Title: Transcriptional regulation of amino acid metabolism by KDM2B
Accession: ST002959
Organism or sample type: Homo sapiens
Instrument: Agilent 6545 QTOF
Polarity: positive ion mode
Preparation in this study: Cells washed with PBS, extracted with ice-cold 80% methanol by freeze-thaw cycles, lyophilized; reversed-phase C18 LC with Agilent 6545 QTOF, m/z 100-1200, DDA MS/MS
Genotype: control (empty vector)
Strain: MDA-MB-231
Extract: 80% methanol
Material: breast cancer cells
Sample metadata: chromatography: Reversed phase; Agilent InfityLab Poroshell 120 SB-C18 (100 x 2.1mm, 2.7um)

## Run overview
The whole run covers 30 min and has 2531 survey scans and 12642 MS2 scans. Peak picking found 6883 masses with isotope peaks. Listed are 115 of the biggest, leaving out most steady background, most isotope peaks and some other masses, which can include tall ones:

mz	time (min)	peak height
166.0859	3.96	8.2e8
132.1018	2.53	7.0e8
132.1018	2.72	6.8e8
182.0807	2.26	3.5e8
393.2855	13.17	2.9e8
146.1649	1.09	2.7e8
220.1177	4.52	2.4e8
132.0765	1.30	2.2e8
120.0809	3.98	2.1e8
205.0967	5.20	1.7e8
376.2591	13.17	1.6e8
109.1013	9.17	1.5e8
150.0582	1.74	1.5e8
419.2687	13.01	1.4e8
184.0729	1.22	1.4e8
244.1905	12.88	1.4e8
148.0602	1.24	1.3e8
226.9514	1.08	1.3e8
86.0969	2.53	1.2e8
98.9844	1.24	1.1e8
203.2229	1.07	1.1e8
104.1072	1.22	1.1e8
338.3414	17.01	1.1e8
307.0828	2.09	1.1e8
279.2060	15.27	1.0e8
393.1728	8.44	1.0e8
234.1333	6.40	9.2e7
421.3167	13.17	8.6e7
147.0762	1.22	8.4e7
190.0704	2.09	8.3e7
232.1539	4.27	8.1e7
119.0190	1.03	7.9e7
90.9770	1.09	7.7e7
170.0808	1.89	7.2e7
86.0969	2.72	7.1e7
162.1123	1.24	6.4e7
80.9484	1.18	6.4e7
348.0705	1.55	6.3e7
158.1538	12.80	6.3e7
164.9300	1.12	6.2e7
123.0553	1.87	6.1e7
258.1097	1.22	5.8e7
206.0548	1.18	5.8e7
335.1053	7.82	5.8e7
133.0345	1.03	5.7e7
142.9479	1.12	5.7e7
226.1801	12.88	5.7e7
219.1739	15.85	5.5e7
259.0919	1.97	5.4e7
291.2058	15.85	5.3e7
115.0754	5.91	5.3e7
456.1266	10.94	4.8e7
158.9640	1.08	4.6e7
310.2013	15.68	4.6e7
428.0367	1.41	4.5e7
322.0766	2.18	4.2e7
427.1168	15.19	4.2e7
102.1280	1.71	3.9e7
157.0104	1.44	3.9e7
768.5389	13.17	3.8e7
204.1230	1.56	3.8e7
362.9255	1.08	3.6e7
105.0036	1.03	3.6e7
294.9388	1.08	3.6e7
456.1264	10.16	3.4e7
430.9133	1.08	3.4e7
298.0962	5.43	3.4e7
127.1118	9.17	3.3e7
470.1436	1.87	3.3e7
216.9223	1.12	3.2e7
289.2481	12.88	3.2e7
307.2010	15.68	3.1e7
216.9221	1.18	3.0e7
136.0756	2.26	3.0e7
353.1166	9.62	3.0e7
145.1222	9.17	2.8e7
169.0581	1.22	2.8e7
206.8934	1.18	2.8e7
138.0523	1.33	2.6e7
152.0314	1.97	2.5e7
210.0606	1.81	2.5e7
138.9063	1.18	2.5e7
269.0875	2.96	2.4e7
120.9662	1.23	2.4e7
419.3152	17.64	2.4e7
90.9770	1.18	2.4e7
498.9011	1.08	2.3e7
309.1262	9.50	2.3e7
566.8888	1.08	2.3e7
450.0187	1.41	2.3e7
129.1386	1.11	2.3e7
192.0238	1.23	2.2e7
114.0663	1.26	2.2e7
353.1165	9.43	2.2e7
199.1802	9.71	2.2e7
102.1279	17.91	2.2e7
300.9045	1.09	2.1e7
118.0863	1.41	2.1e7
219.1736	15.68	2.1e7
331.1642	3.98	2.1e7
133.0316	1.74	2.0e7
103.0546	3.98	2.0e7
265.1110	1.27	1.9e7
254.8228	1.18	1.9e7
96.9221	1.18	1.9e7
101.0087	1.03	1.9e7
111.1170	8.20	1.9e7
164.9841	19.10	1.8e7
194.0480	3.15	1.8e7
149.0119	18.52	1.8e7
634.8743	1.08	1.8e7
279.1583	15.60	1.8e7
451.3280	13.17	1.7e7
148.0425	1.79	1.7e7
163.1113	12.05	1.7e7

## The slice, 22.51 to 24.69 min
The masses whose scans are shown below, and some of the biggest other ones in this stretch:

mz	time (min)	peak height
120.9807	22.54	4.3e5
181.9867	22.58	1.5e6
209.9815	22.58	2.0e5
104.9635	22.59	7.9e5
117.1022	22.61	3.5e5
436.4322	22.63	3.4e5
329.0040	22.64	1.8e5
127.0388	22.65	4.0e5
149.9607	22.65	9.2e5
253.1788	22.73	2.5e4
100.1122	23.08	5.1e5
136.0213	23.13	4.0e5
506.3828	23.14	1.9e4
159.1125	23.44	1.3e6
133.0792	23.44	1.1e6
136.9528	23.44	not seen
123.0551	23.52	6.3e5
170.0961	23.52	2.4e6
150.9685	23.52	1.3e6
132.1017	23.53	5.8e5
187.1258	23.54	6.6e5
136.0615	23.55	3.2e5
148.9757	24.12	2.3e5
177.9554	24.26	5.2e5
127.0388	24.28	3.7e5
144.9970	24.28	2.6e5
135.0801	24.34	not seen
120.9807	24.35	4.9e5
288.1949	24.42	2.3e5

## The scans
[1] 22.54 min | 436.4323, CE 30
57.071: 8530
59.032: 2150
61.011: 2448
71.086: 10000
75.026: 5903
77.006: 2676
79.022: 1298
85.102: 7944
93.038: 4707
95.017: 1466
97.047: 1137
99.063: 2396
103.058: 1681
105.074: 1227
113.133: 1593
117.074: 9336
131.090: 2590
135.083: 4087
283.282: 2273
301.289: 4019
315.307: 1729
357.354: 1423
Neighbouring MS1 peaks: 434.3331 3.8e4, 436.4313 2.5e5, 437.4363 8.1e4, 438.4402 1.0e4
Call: Small ions: 113.133 C8H17+, 85.102 C6H13+, 71.086 C5H11+.

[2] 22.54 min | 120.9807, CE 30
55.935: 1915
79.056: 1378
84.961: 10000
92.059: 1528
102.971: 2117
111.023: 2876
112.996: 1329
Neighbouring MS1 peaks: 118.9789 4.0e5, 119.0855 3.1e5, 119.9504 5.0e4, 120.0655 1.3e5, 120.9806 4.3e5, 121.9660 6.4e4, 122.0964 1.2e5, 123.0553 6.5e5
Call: Likely inorganic or metal-containing ion.

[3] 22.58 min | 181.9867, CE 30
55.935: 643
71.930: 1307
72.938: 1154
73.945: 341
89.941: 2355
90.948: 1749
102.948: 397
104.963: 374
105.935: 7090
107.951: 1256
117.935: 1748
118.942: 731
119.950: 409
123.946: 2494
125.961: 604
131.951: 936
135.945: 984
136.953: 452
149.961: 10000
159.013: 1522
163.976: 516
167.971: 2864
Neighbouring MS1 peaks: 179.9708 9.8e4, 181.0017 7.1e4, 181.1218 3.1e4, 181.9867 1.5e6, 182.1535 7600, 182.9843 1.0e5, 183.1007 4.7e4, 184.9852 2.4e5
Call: Likely inorganic or metal-containing ion.

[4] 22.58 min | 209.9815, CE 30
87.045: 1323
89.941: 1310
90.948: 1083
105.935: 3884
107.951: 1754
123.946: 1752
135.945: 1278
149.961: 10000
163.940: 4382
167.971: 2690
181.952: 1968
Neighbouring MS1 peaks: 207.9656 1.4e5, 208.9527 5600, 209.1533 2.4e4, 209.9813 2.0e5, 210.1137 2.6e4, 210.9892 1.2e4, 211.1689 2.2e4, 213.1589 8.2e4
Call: Likely inorganic or metal-containing ion.

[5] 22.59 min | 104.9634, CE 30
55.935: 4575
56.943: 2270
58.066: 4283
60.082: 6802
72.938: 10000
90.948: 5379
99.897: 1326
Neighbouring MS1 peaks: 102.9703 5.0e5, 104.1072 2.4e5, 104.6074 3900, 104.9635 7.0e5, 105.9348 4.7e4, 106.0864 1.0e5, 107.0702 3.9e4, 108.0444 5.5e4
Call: Likely iron adduct ion: FeCH5O2+.

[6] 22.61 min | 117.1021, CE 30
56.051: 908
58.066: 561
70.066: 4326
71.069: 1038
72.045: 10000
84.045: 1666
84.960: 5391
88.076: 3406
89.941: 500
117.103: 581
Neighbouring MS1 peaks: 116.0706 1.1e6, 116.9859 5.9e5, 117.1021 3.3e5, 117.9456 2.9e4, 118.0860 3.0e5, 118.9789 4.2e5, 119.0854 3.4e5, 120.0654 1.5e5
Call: Likely formula C5H12N2O ([M+H]+, ion C5H13N2O+). This scan alone may not settle the call. The spectrum may be mixed.
Ranked candidates for C5H12N2O [M+H]+: Tetramethylurea, CN(C)C(=O)N(C)C: 0.48 | 3-amino-N,N-dimethylpropanamide, CN(C)C(=O)CCN: 0.03 | none of these: 0.49
Peaks: m/z 56.051 C3H6N+ (C2H7NO lost) | m/z 58.066 C3H8N+ (C2H5NO lost) | m/z 70.066 C4H8N+ (CH5NO lost) | m/z 72.045 C3H6NO+ (C2H7N lost) | m/z 88.076 C4H10NO+ (CH3N lost) | m/z 117.103 precursor

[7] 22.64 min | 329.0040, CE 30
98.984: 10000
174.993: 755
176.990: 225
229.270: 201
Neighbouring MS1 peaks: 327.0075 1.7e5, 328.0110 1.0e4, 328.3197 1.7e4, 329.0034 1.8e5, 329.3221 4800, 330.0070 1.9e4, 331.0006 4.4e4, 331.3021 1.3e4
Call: Composition C9H19Cl3O4P+; not identified further. Class: Organic phosphoric acids and derivatives. The selected precursor is its M+2 isotope peak.

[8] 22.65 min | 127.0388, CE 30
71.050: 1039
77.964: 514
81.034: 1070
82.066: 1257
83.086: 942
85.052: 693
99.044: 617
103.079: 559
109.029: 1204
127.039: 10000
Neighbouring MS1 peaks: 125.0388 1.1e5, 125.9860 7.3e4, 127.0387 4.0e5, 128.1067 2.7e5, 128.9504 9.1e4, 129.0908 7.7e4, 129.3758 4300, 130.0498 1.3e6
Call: Composition C6H7O3+; not identified further.

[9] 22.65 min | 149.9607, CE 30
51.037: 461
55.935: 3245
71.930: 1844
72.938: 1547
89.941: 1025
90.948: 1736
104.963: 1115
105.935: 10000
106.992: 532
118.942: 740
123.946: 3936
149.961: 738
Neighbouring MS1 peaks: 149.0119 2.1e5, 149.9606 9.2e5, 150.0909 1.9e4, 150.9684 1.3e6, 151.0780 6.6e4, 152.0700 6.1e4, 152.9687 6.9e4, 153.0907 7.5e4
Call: Likely inorganic or metal-containing ion.

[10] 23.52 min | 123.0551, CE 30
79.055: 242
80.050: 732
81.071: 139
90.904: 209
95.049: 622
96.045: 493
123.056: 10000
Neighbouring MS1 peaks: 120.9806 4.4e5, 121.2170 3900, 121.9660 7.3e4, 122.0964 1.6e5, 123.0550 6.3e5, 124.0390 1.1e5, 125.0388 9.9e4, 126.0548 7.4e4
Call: Tentatively Nicotinamide, NC(=O)c1cccnc1 (C6H6N2O, [M+H]+).
Ranked candidates for C6H6N2O [M+H]+: Nicotinamide, NC(=O)c1cccnc1: 0.56 | Isonicotinamide, NC(=O)c1ccncc1: 0.05 | none of these: 0.39
Peaks: m/z 80.050 C5H6N+ (HNCO lost) | m/z 96.045 C5H6NO+ (HCN lost) | m/z 123.056 precursor

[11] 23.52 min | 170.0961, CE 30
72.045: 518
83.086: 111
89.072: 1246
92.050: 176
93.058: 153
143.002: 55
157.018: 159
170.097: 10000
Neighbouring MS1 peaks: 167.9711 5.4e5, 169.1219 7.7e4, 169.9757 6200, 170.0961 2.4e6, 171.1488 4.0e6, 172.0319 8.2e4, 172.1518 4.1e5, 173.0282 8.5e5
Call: Composition C12H12N+; not identified further.

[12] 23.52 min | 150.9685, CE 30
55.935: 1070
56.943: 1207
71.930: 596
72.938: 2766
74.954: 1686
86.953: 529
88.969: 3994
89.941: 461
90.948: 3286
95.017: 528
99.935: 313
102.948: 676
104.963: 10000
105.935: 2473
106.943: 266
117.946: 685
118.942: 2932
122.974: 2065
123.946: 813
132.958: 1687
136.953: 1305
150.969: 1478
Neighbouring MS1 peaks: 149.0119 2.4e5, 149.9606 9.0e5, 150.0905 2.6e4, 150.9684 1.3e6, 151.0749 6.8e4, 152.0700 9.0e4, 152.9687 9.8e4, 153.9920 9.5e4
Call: Likely inorganic or metal-containing ion.

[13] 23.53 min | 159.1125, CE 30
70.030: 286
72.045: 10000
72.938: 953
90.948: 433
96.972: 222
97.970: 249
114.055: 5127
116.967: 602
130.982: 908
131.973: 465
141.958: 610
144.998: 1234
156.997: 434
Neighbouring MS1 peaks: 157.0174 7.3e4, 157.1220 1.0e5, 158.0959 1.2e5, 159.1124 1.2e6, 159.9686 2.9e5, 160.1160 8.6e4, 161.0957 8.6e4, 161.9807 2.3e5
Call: Tentatively N,N-dimethylmorpholine-4-carboxamide, CN(C)C(=O)N1CCOCC1 or a related isomer (C7H14N2O2, [M+H]+).
Ranked candidates for C7H14N2O2 [M+H]+: N,N-dimethylmorpholine-4-carboxamide, CN(C)C(=O)N1CCOCC1: 0.48 | none of these: 0.52
Peaks: m/z 72.045 C3H6NO+ (C4H9NO lost) | m/z 114.055 C5H8NO2+ (C2H7N lost)

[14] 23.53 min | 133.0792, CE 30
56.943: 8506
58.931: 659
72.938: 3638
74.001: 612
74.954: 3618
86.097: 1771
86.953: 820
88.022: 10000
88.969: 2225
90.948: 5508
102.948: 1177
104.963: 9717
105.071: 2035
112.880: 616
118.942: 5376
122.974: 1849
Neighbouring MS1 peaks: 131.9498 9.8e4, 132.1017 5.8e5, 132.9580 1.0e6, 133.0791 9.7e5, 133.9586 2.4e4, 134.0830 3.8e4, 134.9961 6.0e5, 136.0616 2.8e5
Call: Tentative composition C5H13N2S+. Much of the strong signal is not assigned to this ion. The spectrum may be mixed.

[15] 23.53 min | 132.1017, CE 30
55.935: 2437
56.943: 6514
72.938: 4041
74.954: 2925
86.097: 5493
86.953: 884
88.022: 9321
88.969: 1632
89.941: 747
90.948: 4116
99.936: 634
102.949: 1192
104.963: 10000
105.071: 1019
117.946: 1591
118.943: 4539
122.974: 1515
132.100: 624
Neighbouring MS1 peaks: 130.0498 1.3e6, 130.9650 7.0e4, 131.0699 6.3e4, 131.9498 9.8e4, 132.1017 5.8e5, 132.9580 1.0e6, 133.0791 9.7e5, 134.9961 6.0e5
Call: Composition C6H14NO2+; not identified further. Much of the strong signal is not assigned to this ion.

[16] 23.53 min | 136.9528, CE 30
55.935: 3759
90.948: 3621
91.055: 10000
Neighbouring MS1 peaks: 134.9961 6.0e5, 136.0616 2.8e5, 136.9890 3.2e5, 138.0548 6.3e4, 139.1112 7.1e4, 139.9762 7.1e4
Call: Likely inorganic or metal-containing ion. This scan alone may not settle the call.

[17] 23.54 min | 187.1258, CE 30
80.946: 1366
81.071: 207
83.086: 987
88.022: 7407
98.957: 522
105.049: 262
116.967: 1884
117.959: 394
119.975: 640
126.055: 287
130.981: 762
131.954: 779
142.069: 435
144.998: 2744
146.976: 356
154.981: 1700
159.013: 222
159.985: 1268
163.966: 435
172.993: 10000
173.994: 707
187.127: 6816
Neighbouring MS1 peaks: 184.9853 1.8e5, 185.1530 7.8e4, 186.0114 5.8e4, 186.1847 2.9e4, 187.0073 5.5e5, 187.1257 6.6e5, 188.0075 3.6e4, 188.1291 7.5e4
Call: Likely formula C9H18N2S ([M+H]+, ion C9H19N2S+). Much of the strong signal is not assigned to this ion.

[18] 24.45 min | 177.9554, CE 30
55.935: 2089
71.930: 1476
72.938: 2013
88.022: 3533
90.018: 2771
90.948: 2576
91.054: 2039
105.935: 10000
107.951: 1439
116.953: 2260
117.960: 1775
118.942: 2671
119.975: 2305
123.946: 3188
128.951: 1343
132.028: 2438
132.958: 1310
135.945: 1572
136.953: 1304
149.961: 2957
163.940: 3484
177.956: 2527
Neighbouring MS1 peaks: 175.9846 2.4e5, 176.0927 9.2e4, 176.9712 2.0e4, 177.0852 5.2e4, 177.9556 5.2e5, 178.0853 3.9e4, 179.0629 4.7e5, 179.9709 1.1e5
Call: Likely inorganic or metal-containing ion.

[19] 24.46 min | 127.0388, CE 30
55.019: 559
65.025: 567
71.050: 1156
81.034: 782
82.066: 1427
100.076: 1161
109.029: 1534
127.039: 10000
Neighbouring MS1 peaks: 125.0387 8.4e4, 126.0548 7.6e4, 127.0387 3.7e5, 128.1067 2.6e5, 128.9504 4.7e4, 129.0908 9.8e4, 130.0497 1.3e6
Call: Composition C6H7O3+; not identified further.
Peaks: m/z 55.019 C3H3O+ (C3H4O2 lost) | m/z 71.050 C4H7O+ (C2O2 lost) | m/z 81.034 C5H5O+ (CH2O2 lost) | m/z 109.029 C6H5O2+ (H2O lost) | m/z 127.039 precursor

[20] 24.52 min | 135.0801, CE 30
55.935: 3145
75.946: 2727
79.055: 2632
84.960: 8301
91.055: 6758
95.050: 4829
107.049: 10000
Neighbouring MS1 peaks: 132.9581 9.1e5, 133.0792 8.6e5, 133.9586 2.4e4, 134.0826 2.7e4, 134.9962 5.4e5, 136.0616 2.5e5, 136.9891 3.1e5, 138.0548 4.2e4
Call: Composition C9H11O+; not identified further.
Peaks: m/z 79.055 C6H7+ (C3H4O lost) | m/z 91.055 C7H7+ (C2H4O lost) | m/z 95.050 C6H7O+ (C3H4 lost) | m/z 107.049 C7H7O+ (C2H4 lost)

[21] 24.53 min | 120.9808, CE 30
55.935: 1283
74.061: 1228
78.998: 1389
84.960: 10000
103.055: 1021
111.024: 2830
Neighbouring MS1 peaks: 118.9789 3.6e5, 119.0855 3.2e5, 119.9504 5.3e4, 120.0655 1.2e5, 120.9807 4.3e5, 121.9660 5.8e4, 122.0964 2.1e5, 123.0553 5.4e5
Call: Likely inorganic or metal-containing ion. This scan alone may not settle the call.

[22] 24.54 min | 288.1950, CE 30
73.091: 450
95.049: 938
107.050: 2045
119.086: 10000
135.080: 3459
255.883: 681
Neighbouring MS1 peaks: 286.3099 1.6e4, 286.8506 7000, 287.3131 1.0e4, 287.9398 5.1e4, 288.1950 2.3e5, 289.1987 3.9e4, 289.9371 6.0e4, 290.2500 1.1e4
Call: Likely formula C18H22O2 ([M+NH4]+, ion C18H26NO2+).
Ranked candidates for C18H22O2 [M+NH4]+: Dicumyl peroxide, CC(C)(OOC(C)(C)c1ccccc1)c1ccccc1: 0.10 | none of these: 0.90
Peaks: m/z 95.049 C6H7O+ | m/z 107.050 C7H7O+ | m/z 119.086 C9H11+ | m/z 135.080 C9H11O+

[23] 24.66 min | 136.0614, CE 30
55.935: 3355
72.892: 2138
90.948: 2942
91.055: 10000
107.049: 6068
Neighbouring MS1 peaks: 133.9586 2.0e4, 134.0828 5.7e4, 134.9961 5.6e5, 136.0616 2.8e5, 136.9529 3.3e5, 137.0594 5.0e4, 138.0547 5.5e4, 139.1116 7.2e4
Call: Tentative composition C5H6N5+. May be an in-source fragment.

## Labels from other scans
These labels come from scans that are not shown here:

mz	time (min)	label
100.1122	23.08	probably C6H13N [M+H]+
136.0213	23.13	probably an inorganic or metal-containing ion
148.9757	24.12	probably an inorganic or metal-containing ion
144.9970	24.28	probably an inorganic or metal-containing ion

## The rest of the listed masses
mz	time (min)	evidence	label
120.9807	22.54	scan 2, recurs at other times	probably an inorganic or metal-containing ion (perhaps background, or a peak's tail)
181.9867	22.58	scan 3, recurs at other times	probably an inorganic or metal-containing ion (perhaps background, or a peak's tail)
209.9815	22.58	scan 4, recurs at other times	probably an inorganic or metal-containing ion (perhaps background, or a peak's tail)
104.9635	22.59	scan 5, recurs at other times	probably an iron adduct ion (perhaps background, or a peak's tail)
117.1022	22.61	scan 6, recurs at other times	probably C5H12N2O [M+H]+ (the spectrum may be mixed) (perhaps background, or a peak's tail)
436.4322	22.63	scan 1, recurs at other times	unassigned (perhaps background, or a peak's tail)
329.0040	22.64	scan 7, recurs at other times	perhaps an isotope peak of C9H19Cl3O4P+ (perhaps background, or a peak's tail)
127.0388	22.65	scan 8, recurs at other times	probably C6H7O3+ (perhaps background, or a peak's tail)
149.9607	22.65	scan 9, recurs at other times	probably an inorganic or metal-containing ion (perhaps background, or a peak's tail)
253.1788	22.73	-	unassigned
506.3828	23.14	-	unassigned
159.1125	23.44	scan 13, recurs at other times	tentatively N,N-dimethylmorpholine-4-carboxamide or an isomer, C7H14N2O2 [M+H]+ (perhaps background, or a peak's tail)
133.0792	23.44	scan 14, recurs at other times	tentatively C5H13N2S+ (the spectrum may be mixed) (perhaps background, or a peak's tail)
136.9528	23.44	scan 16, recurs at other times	probably an inorganic or metal-containing ion (not in the survey scan, so doubtful) (perhaps background, or a peak's tail)
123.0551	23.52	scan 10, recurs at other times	tentatively Nicotinamide, C6H6N2O [M+H]+ (perhaps background, or a peak's tail)
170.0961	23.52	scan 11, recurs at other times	probably C12H12N+ (perhaps background, or a peak's tail)
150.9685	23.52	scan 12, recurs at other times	probably an inorganic or metal-containing ion (perhaps background, or a peak's tail)
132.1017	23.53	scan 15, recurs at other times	probably C6H14NO2+ (the spectrum may be mixed) (perhaps background, or a peak's tail)
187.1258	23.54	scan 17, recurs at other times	probably C9H18N2S [M+H]+ (the spectrum may be mixed) (perhaps background, or a peak's tail)
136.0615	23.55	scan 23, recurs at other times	tentatively C5H6N5+ (perhaps background, or a peak's tail)
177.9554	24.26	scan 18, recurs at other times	probably an inorganic or metal-containing ion (perhaps background, or a peak's tail)
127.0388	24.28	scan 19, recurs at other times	C6H7O3+ (perhaps background, or a peak's tail)
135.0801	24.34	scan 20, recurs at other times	C9H11O+ (not in the survey scan, so doubtful) (perhaps background, or a peak's tail)
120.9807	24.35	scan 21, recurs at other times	probably an inorganic or metal-containing ion (perhaps background, or a peak's tail)
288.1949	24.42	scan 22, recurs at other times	probably C18H22O2 [M+NH4]+ (perhaps background, or a peak's tail)